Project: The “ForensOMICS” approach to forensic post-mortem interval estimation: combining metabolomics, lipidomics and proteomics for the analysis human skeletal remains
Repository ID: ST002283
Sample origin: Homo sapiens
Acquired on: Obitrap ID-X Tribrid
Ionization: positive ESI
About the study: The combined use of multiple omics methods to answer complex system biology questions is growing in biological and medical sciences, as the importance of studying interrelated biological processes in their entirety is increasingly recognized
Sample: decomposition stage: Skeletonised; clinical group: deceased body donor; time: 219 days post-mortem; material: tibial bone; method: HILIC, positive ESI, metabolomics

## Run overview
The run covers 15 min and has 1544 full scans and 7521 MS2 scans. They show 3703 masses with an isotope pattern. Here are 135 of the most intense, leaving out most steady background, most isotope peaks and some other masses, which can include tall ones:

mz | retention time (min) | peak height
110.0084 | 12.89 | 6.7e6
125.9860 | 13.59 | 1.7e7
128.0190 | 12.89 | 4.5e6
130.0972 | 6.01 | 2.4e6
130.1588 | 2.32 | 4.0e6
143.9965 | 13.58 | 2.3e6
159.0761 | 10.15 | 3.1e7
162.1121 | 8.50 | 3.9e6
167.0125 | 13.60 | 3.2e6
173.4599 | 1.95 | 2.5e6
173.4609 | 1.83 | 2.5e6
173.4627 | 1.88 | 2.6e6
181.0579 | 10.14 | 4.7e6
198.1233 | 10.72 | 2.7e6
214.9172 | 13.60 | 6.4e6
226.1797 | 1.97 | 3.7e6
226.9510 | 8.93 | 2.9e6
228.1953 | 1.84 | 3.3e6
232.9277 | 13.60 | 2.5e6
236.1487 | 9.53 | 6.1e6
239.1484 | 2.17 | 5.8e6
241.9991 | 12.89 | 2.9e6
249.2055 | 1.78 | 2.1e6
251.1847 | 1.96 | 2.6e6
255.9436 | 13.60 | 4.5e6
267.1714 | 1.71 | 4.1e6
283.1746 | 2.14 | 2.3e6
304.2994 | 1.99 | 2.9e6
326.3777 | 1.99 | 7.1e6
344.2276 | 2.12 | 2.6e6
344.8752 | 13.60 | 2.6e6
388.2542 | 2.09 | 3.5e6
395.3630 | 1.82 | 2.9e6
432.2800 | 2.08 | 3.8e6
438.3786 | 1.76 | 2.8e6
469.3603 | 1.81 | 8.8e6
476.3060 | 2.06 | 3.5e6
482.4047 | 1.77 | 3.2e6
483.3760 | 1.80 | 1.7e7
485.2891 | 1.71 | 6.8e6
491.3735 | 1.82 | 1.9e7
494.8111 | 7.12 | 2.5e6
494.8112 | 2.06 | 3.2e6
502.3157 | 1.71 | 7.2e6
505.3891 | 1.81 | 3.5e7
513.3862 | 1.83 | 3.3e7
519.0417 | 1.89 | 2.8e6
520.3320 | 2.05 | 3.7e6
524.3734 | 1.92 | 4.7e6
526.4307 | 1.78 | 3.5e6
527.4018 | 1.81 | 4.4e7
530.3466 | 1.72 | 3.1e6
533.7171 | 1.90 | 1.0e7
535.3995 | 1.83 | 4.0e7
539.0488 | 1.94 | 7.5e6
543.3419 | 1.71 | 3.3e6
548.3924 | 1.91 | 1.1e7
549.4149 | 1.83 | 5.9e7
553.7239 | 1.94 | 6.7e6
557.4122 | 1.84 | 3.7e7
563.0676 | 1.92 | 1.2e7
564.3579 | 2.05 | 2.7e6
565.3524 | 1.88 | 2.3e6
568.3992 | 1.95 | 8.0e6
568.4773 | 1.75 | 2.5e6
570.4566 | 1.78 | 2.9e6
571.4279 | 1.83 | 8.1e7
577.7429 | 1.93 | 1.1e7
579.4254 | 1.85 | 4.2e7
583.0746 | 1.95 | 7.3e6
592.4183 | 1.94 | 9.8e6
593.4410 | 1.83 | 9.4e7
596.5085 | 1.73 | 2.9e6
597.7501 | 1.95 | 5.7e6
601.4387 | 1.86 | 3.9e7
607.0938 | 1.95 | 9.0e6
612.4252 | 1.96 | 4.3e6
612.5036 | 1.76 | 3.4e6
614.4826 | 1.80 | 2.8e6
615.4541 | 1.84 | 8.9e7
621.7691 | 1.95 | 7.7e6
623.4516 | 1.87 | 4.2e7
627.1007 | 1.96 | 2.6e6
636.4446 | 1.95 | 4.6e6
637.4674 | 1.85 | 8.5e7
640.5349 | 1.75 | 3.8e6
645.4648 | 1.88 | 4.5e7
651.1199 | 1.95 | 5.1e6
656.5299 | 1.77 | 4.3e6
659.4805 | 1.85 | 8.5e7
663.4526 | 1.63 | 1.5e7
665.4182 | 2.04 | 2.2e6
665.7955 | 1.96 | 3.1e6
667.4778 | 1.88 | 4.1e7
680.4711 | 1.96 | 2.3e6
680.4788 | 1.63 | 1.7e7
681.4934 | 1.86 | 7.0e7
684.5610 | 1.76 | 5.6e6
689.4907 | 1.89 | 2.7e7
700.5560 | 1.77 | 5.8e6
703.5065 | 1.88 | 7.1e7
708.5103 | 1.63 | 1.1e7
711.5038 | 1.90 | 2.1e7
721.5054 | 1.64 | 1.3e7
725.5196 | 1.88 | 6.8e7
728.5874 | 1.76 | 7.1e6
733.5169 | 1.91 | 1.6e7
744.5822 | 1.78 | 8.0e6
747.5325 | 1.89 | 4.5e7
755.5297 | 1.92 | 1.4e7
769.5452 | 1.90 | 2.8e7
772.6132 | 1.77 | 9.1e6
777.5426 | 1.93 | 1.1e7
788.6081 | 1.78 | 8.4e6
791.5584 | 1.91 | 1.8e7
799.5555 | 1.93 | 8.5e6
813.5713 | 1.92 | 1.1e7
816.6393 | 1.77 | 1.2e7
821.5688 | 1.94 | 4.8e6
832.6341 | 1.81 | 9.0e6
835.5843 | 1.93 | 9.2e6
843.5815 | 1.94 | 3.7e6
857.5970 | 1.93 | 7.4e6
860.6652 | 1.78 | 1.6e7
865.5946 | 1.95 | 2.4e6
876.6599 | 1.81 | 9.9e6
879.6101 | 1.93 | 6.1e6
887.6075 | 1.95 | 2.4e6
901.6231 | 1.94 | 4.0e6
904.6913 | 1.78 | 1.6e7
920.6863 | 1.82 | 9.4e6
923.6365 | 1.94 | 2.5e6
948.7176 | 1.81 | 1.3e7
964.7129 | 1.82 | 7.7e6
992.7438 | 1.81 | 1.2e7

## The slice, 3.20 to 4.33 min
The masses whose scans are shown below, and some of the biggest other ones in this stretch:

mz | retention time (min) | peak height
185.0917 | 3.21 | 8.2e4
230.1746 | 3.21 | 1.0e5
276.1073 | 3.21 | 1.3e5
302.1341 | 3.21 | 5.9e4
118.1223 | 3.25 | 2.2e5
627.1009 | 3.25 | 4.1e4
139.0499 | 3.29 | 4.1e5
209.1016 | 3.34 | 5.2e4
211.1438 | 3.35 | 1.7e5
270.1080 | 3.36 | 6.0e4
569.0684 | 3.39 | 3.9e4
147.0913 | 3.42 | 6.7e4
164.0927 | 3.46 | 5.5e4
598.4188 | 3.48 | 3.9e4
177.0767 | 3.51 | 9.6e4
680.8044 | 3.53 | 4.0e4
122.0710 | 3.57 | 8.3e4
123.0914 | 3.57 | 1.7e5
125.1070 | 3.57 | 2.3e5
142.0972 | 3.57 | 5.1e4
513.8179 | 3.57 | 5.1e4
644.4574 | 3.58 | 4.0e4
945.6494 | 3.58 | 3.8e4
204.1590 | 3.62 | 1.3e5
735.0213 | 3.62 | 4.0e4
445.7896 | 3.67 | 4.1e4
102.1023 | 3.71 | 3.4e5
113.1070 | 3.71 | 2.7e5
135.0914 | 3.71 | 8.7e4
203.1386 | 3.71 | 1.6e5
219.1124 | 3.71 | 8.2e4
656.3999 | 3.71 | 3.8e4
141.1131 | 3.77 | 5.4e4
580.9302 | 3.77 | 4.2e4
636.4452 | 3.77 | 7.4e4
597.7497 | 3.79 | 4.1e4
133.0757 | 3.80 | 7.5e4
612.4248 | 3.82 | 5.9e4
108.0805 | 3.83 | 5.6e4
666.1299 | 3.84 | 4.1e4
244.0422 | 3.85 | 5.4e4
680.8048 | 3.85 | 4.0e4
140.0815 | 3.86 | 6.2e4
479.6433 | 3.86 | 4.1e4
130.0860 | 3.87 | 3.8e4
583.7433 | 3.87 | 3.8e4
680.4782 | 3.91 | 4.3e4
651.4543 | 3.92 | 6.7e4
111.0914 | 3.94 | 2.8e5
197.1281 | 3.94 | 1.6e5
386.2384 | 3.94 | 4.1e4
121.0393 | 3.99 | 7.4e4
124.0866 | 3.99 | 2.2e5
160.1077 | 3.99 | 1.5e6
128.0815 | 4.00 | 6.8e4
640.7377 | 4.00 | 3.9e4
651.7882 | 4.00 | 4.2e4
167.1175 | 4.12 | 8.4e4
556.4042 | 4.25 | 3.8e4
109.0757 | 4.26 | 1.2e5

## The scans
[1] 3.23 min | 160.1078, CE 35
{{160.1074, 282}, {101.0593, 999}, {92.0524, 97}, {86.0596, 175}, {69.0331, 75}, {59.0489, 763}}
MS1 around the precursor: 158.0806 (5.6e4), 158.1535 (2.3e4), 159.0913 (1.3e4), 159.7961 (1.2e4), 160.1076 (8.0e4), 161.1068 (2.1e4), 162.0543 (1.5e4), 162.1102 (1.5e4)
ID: Ion C6H14N3O2+, likely [M+H]+ of C6H13N3O2; structure open. Estimated probability 1.00. Likely class: Carboxylic acids and derivatives.
Ranked candidates for C6H13N3O2 [M+H]+:
- Guanidinobutyric acid methyl ester, COC(=O)CCCNC(=N)N 49%
- none of these 51%
Assigned peaks:
- m/z 59.0489 C3H7O+
- m/z 69.0331 C4H5O+ loss of C2H9N3O
- m/z 86.0596 C4H8NO+ loss of C2H6N2O
- m/z 101.0593 C5H9O2+ loss of CH5N3
- m/z 160.1074 C6H14N3O2+ precursor

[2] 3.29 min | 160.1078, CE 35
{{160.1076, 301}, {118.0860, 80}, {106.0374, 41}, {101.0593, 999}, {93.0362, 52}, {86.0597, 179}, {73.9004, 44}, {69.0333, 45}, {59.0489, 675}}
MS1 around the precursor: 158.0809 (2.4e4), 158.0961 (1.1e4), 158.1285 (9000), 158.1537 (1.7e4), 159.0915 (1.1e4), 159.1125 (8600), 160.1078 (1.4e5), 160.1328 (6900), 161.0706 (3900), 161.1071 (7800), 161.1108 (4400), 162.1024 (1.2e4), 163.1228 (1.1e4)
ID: Ion C6H14N3O2+, likely [M+H]+ of C6H13N3O2; structure open. Estimated probability 1.00.
Ranked candidates for C6H13N3O2 [M+H]+:
- Guanidinobutyric acid methyl ester, COC(=O)CCCNC(=N)N 49%
- none of these 51%
Assigned peaks:
- m/z 59.0489 C3H7O+
- m/z 69.0333 C4H5O+ loss of C2H9N3O
- m/z 86.0597 C4H8NO+ loss of C2H6N2O
- m/z 101.0593 C5H9O2+ loss of CH5N3
- m/z 118.0860 C5H12NO2+ loss of CH2N2
- m/z 160.1076 C6H14N3O2+ precursor

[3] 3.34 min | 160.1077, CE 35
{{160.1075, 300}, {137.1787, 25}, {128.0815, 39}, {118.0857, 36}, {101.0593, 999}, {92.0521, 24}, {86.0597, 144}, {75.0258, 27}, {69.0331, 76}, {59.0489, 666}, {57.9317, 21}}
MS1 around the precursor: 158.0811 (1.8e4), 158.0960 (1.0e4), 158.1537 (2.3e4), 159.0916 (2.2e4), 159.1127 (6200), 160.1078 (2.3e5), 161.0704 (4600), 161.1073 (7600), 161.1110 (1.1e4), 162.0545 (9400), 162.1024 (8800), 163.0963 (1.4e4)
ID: Ion C6H14N3O2+, likely [M+H]+ of C6H13N3O2; structure open. Estimated probability 1.00.
Ranked candidates for C6H13N3O2 [M+H]+:
- Guanidinobutyric acid methyl ester, COC(=O)CCCNC(=N)N 49%
- none of these 51%
Assigned peaks:
- m/z 59.0489 C3H7O+
- m/z 69.0331 C4H5O+ loss of C2H9N3O
- m/z 86.0597 C4H8NO+ loss of C2H6N2O
- m/z 101.0593 C5H9O2+ loss of CH5N3
- m/z 160.1075 C6H14N3O2+ precursor

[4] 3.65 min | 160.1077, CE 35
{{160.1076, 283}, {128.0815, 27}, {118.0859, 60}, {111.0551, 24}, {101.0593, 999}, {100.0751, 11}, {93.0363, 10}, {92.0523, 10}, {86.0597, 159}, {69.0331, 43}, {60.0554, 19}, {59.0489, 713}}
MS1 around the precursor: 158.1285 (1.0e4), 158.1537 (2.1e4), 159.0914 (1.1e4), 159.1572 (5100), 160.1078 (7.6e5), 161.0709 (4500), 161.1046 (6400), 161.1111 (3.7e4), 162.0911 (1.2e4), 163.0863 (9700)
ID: Ion C6H14N3O2+, likely [M+H]+ of C6H13N3O2; structure open. Estimated probability 1.00. Likely class: Carboxylic acids and derivatives.
Ranked candidates for C6H13N3O2 [M+H]+:
- Guanidinobutyric acid methyl ester, COC(=O)CCCNC(=N)N 49%
- none of these 51%
Assigned peaks:
- m/z 59.0489 C3H7O+
- m/z 69.0331 C4H5O+ loss of C2H9N3O
- m/z 86.0597 C4H8NO+ loss of C2H6N2O
- m/z 101.0593 C5H9O2+ loss of CH5N3
- m/z 118.0859 C5H12NO2+ loss of CH2N2
- m/z 160.1076 C6H14N3O2+ precursor

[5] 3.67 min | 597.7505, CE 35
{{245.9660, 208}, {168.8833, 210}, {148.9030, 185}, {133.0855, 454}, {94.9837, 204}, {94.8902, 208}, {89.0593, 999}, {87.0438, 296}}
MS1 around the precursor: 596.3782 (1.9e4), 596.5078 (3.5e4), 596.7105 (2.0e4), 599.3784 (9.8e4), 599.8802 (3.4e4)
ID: Unassigned.

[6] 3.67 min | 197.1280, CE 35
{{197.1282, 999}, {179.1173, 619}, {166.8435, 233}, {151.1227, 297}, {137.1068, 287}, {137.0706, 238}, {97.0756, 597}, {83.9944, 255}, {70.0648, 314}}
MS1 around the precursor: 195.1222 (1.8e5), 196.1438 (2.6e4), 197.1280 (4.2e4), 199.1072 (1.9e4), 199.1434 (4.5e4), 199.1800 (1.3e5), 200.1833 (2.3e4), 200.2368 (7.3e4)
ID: Ion C10H17N2O2+, likely [M+H]+ of C10H16N2O2; structure open. Estimated probability 0.89.
Assigned peaks:
- m/z 70.0648 C4H8N+
- m/z 83.9944 C2N2O2+•
- m/z 97.0756 C5H9N2+
- m/z 137.0706 C7H9N2O+ loss of C3H8O
- m/z 137.1068 C8H13N2+ loss of C2H4O2
- m/z 151.1227 C9H15N2+ loss of CH2O2
- m/z 179.1173 C10H15N2O+ loss of H2O
- m/z 197.1282 C10H17N2O2+ precursor

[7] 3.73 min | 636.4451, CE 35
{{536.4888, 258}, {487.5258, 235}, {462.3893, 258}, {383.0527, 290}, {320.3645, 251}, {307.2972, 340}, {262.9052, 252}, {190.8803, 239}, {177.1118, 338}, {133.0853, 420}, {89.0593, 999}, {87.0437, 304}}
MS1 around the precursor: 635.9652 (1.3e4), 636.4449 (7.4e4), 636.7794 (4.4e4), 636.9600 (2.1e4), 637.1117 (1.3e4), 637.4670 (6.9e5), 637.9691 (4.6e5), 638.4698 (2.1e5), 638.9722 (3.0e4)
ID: Formula candidates: C36H62NO8+, score 0.39. The spectrum may be mixed.

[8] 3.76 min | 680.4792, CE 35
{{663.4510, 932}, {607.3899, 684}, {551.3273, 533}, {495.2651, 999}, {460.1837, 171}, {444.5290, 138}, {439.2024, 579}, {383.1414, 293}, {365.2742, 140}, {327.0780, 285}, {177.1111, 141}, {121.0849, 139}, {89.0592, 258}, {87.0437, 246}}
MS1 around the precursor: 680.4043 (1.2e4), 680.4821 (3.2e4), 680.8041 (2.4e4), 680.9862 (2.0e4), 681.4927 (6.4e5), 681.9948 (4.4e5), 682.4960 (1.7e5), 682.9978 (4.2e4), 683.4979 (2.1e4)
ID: Ion C42H67NO4P+, likely [M+NH4]+ of C42H63O4P; structure open. Estimated probability 0.85. The spectrum may be mixed.
Assigned peaks:
- m/z 439.2024 C26H32O4P+
- m/z 495.2651 C30H40O4P+
- m/z 551.3273 C34H48O4P+
- m/z 607.3899 C38H56O4P+ loss of C4H11N
- m/z 663.4510 C42H64O4P+ loss of NH3

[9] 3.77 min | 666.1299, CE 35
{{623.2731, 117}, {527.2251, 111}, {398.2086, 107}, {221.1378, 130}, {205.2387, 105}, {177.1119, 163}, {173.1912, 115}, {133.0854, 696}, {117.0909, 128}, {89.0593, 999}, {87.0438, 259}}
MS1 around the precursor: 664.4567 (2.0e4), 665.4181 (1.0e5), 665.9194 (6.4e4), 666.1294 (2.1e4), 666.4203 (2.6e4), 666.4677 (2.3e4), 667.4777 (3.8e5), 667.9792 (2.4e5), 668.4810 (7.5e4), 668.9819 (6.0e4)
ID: Formula candidates: C28H28NO18+, score 0.71. Under C28H28NO18+: assigned ions: 177.1119 C8H17O4+, 133.0854 C6H13O3+, 117.0909 C6H13O2+, 89.0593 C4H9O2+, 87.0438 C4H7O2+. The spectrum may be mixed.

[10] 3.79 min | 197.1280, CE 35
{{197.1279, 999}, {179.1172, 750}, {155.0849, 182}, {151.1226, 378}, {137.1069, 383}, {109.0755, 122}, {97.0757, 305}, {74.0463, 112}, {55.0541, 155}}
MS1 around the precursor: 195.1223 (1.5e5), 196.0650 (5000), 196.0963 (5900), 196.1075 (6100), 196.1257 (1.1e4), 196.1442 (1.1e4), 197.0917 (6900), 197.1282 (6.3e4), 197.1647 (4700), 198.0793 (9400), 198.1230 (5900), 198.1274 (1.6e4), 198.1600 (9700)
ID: Ion C10H17N2O2+, likely [M+H]+ of C10H16N2O2; structure open. Estimated probability 0.92.
Assigned peaks:
- m/z 55.0541 C4H7+
- m/z 97.0757 C5H9N2+
- m/z 109.0755 C6H9N2+ loss of C4H8O2
- m/z 137.1069 C8H13N2+ loss of C2H4O2
- m/z 151.1226 C9H15N2+ loss of CH2O2
- m/z 179.1172 C10H15N2O+ loss of H2O
- m/z 197.1279 C10H17N2O2+ precursor

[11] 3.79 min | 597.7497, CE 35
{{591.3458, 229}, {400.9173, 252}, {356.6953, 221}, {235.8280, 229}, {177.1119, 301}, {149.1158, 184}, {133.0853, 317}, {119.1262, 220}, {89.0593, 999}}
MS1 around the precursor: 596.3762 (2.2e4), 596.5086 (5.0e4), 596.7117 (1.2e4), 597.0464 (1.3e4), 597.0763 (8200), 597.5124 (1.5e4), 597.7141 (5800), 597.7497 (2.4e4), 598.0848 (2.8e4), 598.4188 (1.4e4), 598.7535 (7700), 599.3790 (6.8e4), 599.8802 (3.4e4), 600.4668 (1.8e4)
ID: Unassigned. The spectrum may be mixed.

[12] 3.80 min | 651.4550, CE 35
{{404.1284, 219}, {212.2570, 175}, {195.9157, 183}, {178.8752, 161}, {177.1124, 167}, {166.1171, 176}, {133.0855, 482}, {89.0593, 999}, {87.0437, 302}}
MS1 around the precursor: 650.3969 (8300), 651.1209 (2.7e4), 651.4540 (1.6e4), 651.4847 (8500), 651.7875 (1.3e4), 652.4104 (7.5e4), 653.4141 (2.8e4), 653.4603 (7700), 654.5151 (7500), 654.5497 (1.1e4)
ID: Unassigned. The spectrum may be mixed.

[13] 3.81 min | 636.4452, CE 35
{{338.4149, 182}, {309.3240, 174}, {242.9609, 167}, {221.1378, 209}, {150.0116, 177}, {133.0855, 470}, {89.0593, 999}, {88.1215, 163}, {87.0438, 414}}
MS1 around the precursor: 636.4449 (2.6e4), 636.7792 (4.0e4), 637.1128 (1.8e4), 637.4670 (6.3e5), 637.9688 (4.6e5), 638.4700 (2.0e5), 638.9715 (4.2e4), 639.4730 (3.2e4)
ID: Formula candidates: C36H62NO8+, score 0.41. The spectrum may be mixed.

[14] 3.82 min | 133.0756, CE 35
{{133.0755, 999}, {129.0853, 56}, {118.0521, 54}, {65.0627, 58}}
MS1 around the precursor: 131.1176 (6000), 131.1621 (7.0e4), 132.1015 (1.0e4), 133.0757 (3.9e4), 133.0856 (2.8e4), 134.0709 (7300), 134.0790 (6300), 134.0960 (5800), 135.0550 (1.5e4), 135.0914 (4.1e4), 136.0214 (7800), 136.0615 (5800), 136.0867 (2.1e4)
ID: Ion formula probably C8H9N2+.

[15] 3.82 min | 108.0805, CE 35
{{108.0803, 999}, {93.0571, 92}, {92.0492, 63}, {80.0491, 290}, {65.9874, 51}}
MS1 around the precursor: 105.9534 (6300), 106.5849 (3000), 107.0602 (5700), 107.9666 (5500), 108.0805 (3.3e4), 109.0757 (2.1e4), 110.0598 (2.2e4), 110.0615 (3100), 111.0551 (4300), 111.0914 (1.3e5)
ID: Ion C7H10N+, likely [M+H]+ of C7H9N; structure open. Estimated probability 0.88.
Ranked candidates for C7H9N [M+H]+:
- 3-ethylpyridine, CCc1cccnc1 22%
- 2,4-Lutidine, Cc1ccnc(C)c1 20%
- 2-ethylpyridine, CCc1ccccn1 15%
- none of these 43%
Assigned peaks:
- m/z 80.0491 C5H6N+ loss of C2H4
- m/z 92.0492 C6H6N+ loss of CH4
- m/z 93.0571 C6H7N+•
- m/z 108.0803 C7H10N+ precursor

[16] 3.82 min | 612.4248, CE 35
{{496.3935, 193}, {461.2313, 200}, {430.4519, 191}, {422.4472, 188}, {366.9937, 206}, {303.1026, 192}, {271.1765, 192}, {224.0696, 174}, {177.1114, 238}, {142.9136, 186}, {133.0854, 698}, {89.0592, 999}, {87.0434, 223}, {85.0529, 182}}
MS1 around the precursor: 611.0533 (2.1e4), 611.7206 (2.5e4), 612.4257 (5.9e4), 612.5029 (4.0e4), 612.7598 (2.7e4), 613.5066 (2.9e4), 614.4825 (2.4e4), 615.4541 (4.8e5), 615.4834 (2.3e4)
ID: Unknown. The spectrum may be mixed.

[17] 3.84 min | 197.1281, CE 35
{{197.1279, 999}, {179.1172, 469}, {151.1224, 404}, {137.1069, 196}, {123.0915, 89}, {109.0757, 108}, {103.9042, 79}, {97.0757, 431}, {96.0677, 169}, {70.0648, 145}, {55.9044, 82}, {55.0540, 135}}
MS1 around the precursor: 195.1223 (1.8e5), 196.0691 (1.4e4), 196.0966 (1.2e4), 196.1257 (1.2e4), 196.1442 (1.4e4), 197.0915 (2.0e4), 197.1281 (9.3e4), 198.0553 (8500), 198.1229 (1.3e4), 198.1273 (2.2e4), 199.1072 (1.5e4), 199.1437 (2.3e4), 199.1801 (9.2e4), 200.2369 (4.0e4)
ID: Ion C10H17N2O2+, likely [M+H]+ of C10H16N2O2; structure open. Estimated probability 0.90.
Assigned peaks:
- m/z 55.0540 C4H7+
- m/z 70.0648 C4H8N+
- m/z 97.0757 C5H9N2+
- m/z 109.0757 C6H9N2+ loss of C4H8O2
- m/z 123.0915 C7H11N2+ loss of C3H6O2
- m/z 137.1069 C8H13N2+ loss of C2H4O2
- m/z 151.1224 C9H15N2+ loss of CH2O2
- m/z 179.1172 C10H15N2O+ loss of H2O
- m/z 197.1279 C10H17N2O2+ precursor

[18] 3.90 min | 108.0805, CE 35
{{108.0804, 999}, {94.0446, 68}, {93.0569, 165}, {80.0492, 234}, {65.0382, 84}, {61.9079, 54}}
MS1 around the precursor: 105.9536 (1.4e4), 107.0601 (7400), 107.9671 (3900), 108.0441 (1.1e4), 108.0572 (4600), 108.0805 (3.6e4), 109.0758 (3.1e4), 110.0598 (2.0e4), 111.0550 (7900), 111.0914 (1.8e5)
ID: Ion C7H10N+, likely [M+H]+ of C7H9N; structure open. Estimated probability 0.86.
Assigned peaks:
- m/z 65.0382 C5H5+ loss of C2H5N
- m/z 80.0492 C5H6N+ loss of C2H4
- m/z 93.0569 C6H7N+•
- m/z 108.0804 C7H10N+ precursor

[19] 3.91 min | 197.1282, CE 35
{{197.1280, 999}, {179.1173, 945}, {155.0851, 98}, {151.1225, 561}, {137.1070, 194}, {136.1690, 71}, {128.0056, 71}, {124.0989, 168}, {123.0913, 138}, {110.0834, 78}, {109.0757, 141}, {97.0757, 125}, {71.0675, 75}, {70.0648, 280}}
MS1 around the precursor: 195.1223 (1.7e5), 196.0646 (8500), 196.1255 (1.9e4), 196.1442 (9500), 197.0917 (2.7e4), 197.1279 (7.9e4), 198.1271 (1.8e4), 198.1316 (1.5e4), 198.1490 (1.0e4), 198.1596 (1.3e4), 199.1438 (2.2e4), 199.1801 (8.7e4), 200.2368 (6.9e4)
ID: Ion C10H17N2O2+, likely [M+H]+ of C10H16N2O2; structure open. Estimated probability 0.95.
Assigned peaks:
- m/z 70.0648 C4H8N+
- m/z 97.0757 C5H9N2+
- m/z 109.0757 C6H9N2+ loss of C4H8O2
- m/z 123.0913 C7H11N2+ loss of C3H6O2
- m/z 137.1070 C8H13N2+ loss of C2H4O2
- m/z 151.1225 C9H15N2+ loss of CH2O2
- m/z 179.1173 C10H15N2O+ loss of H2O
- m/z 197.1280 C10H17N2O2+ precursor

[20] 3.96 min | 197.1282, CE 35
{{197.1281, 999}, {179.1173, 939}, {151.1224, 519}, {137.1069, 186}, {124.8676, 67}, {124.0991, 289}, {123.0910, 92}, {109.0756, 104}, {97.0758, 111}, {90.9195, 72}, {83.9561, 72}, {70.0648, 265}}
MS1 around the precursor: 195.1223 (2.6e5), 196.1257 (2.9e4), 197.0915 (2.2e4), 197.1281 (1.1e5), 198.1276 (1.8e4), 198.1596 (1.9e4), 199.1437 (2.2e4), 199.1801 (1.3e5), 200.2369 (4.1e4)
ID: Ion C10H17N2O2+, likely [M+H]+ of C10H16N2O2; structure open. Estimated probability 0.96.
Assigned peaks:
- m/z 70.0648 C4H8N+
- m/z 97.0758 C5H9N2+
- m/z 109.0756 C6H9N2+ loss of C4H8O2
- m/z 123.0910 C7H11N2+ loss of C3H6O2
- m/z 137.1069 C8H13N2+ loss of C2H4O2
- m/z 151.1224 C9H15N2+ loss of CH2O2
- m/z 179.1173 C10H15N2O+ loss of H2O
- m/z 197.1281 C10H17N2O2+ precursor

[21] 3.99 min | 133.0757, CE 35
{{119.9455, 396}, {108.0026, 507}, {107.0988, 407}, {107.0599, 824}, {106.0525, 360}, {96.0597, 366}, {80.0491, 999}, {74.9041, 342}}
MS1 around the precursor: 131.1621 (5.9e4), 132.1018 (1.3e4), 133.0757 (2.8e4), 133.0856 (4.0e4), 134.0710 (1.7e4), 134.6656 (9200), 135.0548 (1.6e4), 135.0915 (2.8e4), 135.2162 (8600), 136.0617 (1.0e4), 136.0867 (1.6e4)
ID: Ion C8H9N2+, likely [M+H]+ of C8H8N2; structure open. Estimated probability 0.91.
Ranked candidates:
- 4-Methylpyrrolo[1,2-a]pyrazine, Cc1cncc2cccn12 as [M+H]+ 42%
- 2,5-bis(ethenyl)pyrimidine, C=Cc1cnc(C=C)nc1 as [M+H]+ 10%
- 2-Acetyl-3-ethylpyrazine, CCc1nccnc1C(C)=O as [M+H-H2O]+ 10%
- none of these 38%
Assigned peaks:
- m/z 80.0491 C5H6N+ loss of C3H3N
- m/z 106.0525 C6H6N2+•
- m/z 107.0599 C6H7N2+ loss of C2H2

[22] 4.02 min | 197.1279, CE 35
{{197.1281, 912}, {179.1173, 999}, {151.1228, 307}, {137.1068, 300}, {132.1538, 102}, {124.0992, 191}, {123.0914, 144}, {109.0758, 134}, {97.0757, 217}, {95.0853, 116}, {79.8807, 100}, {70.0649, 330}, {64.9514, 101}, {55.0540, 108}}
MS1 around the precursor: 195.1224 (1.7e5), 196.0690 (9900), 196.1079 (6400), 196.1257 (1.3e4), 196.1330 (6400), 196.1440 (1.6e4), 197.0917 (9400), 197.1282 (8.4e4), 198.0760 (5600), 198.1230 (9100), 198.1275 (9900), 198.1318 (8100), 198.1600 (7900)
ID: Ion C10H17N2O2+, likely [M+H]+ of C10H16N2O2; structure open. Estimated probability 0.93.
Assigned peaks:
- m/z 55.0540 C4H7+
- m/z 70.0649 C4H8N+
- m/z 95.0853 C7H11+
- m/z 97.0757 C5H9N2+
- m/z 109.0758 C6H9N2+ loss of C4H8O2
- m/z 123.0914 C7H11N2+ loss of C3H6O2
- m/z 137.1068 C8H13N2+ loss of C2H4O2
- m/z 151.1228 C9H15N2+ loss of CH2O2
- m/z 179.1173 C10H15N2O+ loss of H2O
- m/z 197.1281 C10H17N2O2+ precursor

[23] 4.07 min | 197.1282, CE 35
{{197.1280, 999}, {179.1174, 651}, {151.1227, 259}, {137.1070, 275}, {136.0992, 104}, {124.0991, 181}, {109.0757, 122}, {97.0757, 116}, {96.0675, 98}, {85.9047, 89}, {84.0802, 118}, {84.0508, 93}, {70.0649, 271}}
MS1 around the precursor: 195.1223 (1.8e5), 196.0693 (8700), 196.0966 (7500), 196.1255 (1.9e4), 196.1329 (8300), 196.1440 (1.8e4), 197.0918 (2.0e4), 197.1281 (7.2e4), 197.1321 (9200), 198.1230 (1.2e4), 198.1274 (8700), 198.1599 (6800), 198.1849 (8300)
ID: Ion C10H17N2O2+, likely [M+H]+ of C10H16N2O2; structure open. Estimated probability 0.87.
Assigned peaks:
- m/z 70.0649 C4H8N+
- m/z 84.0802 C5H10N+
- m/z 97.0757 C5H9N2+
- m/z 109.0757 C6H9N2+ loss of C4H8O2
- m/z 136.0992 C8H12N2+•
- m/z 137.1070 C8H13N2+ loss of C2H4O2
- m/z 151.1227 C9H15N2+ loss of CH2O2
- m/z 179.1174 C10H15N2O+ loss of H2O
- m/z 197.1280 C10H17N2O2+ precursor

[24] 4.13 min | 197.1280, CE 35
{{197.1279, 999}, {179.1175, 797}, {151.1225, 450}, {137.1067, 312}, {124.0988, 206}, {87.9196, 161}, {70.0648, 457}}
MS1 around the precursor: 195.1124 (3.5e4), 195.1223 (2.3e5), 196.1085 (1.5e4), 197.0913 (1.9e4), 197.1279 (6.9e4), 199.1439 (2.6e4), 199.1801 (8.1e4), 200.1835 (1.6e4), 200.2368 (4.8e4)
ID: Ion C10H17N2O2+, likely [M+H]+ of C10H16N2O2; structure open. Estimated probability 0.90.
Assigned peaks:
- m/z 70.0648 C4H8N+
- m/z 137.1067 C8H13N2+ loss of C2H4O2
- m/z 151.1225 C9H15N2+ loss of CH2O2
- m/z 179.1175 C10H15N2O+ loss of H2O
- m/z 197.1279 C10H17N2O2+ precursor

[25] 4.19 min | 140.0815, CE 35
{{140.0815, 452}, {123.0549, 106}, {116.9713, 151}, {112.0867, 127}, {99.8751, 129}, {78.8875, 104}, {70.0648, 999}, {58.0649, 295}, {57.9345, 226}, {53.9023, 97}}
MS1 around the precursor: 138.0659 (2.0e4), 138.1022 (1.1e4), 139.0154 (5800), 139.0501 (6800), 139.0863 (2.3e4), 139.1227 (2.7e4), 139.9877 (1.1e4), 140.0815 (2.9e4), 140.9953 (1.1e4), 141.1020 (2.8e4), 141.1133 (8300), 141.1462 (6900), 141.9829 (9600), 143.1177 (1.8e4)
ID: Composition C6H10N3O+; not identified further. Estimated probability 1.00.
Assigned peaks:
- m/z 58.0649 C3H8N+ loss of C3H2N2O
- m/z 70.0648 C4H8N+ loss of C2H2N2O
- m/z 112.0867 C5H10N3+ loss of CO
- m/z 123.0549 C6H7N2O+ loss of NH3
- m/z 140.0815 C6H10N3O+ precursor

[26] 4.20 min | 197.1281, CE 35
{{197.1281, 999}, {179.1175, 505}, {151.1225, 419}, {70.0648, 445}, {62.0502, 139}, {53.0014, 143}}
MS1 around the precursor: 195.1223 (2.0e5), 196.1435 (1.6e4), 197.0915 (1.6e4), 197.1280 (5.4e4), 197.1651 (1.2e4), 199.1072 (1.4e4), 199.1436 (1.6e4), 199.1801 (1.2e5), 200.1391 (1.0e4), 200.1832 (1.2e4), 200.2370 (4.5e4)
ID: Ion C10H17N2O2+, likely [M+H]+ of C10H16N2O2; structure open. Estimated probability 0.83.
Assigned peaks:
- m/z 53.0014 C3HO+
- m/z 70.0648 C4H8N+
- m/z 151.1225 C9H15N2+ loss of CH2O2
- m/z 179.1175 C10H15N2O+ loss of H2O
- m/z 197.1281 C10H17N2O2+ precursor

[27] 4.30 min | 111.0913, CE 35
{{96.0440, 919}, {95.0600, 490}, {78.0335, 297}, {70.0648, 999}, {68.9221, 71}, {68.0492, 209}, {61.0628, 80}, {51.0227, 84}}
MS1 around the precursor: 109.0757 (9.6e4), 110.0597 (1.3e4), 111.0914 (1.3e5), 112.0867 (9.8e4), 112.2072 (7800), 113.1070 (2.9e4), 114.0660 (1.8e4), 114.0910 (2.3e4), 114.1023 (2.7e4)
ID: Composition C6H11N2+; not identified further. Estimated probability 1.00.
Assigned peaks:
- m/z 51.0227 C4H3+ loss of C2H8N2
- m/z 68.0492 C4H6N+ loss of C2H5N
- m/z 70.0648 C4H8N+ loss of C2H3N
- m/z 95.0600 C5H7N2+ loss of CH4

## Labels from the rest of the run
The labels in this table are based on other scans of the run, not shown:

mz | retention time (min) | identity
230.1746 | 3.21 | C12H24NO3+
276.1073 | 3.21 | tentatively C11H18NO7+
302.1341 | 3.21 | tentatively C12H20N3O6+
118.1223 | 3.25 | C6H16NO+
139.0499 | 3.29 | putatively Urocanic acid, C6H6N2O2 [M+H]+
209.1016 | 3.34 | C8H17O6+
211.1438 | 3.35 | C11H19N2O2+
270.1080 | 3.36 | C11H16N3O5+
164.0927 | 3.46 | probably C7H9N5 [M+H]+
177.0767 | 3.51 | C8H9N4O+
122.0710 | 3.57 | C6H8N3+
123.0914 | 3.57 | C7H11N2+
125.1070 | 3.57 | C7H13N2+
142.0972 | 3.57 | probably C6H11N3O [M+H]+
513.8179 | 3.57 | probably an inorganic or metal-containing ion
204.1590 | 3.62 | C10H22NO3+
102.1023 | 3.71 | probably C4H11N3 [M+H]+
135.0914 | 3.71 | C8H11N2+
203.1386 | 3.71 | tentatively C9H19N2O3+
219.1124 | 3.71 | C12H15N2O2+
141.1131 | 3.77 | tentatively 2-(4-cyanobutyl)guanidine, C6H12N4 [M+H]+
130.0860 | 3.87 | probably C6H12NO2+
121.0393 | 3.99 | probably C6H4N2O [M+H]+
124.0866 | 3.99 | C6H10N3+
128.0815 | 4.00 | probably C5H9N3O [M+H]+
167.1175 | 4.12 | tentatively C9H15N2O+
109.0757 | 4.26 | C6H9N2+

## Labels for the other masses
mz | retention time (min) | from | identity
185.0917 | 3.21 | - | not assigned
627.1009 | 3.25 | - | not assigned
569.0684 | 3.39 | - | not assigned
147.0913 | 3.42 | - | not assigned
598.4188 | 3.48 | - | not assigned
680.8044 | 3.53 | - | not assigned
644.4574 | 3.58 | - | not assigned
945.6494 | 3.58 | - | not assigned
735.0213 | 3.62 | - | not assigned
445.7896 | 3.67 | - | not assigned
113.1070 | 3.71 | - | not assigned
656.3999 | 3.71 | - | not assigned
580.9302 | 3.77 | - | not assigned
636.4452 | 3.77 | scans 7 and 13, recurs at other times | not assigned (perhaps background, or a peak's tail)
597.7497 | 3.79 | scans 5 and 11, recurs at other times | not assigned (perhaps background, or a peak's tail)
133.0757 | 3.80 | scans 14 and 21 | probably C8H8N2 [M+H]+
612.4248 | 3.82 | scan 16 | not assigned
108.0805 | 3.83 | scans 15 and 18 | probably C7H9N [M+H]+
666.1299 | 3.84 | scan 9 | not assigned
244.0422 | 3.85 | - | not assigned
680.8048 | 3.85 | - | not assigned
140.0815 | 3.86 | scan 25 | C6H10N3O+
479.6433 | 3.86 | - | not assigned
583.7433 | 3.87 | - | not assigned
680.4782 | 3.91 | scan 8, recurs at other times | probably C42H63O4P [M+NH4]+ (the spectrum may be mixed) (perhaps background, or a peak's tail)
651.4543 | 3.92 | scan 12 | not assigned
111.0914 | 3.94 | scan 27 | C6H11N2+
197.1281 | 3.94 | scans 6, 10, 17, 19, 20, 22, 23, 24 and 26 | probably C10H16N2O2 [M+H]+
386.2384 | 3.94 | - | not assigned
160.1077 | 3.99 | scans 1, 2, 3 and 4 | probably C6H13N3O2 [M+H]+
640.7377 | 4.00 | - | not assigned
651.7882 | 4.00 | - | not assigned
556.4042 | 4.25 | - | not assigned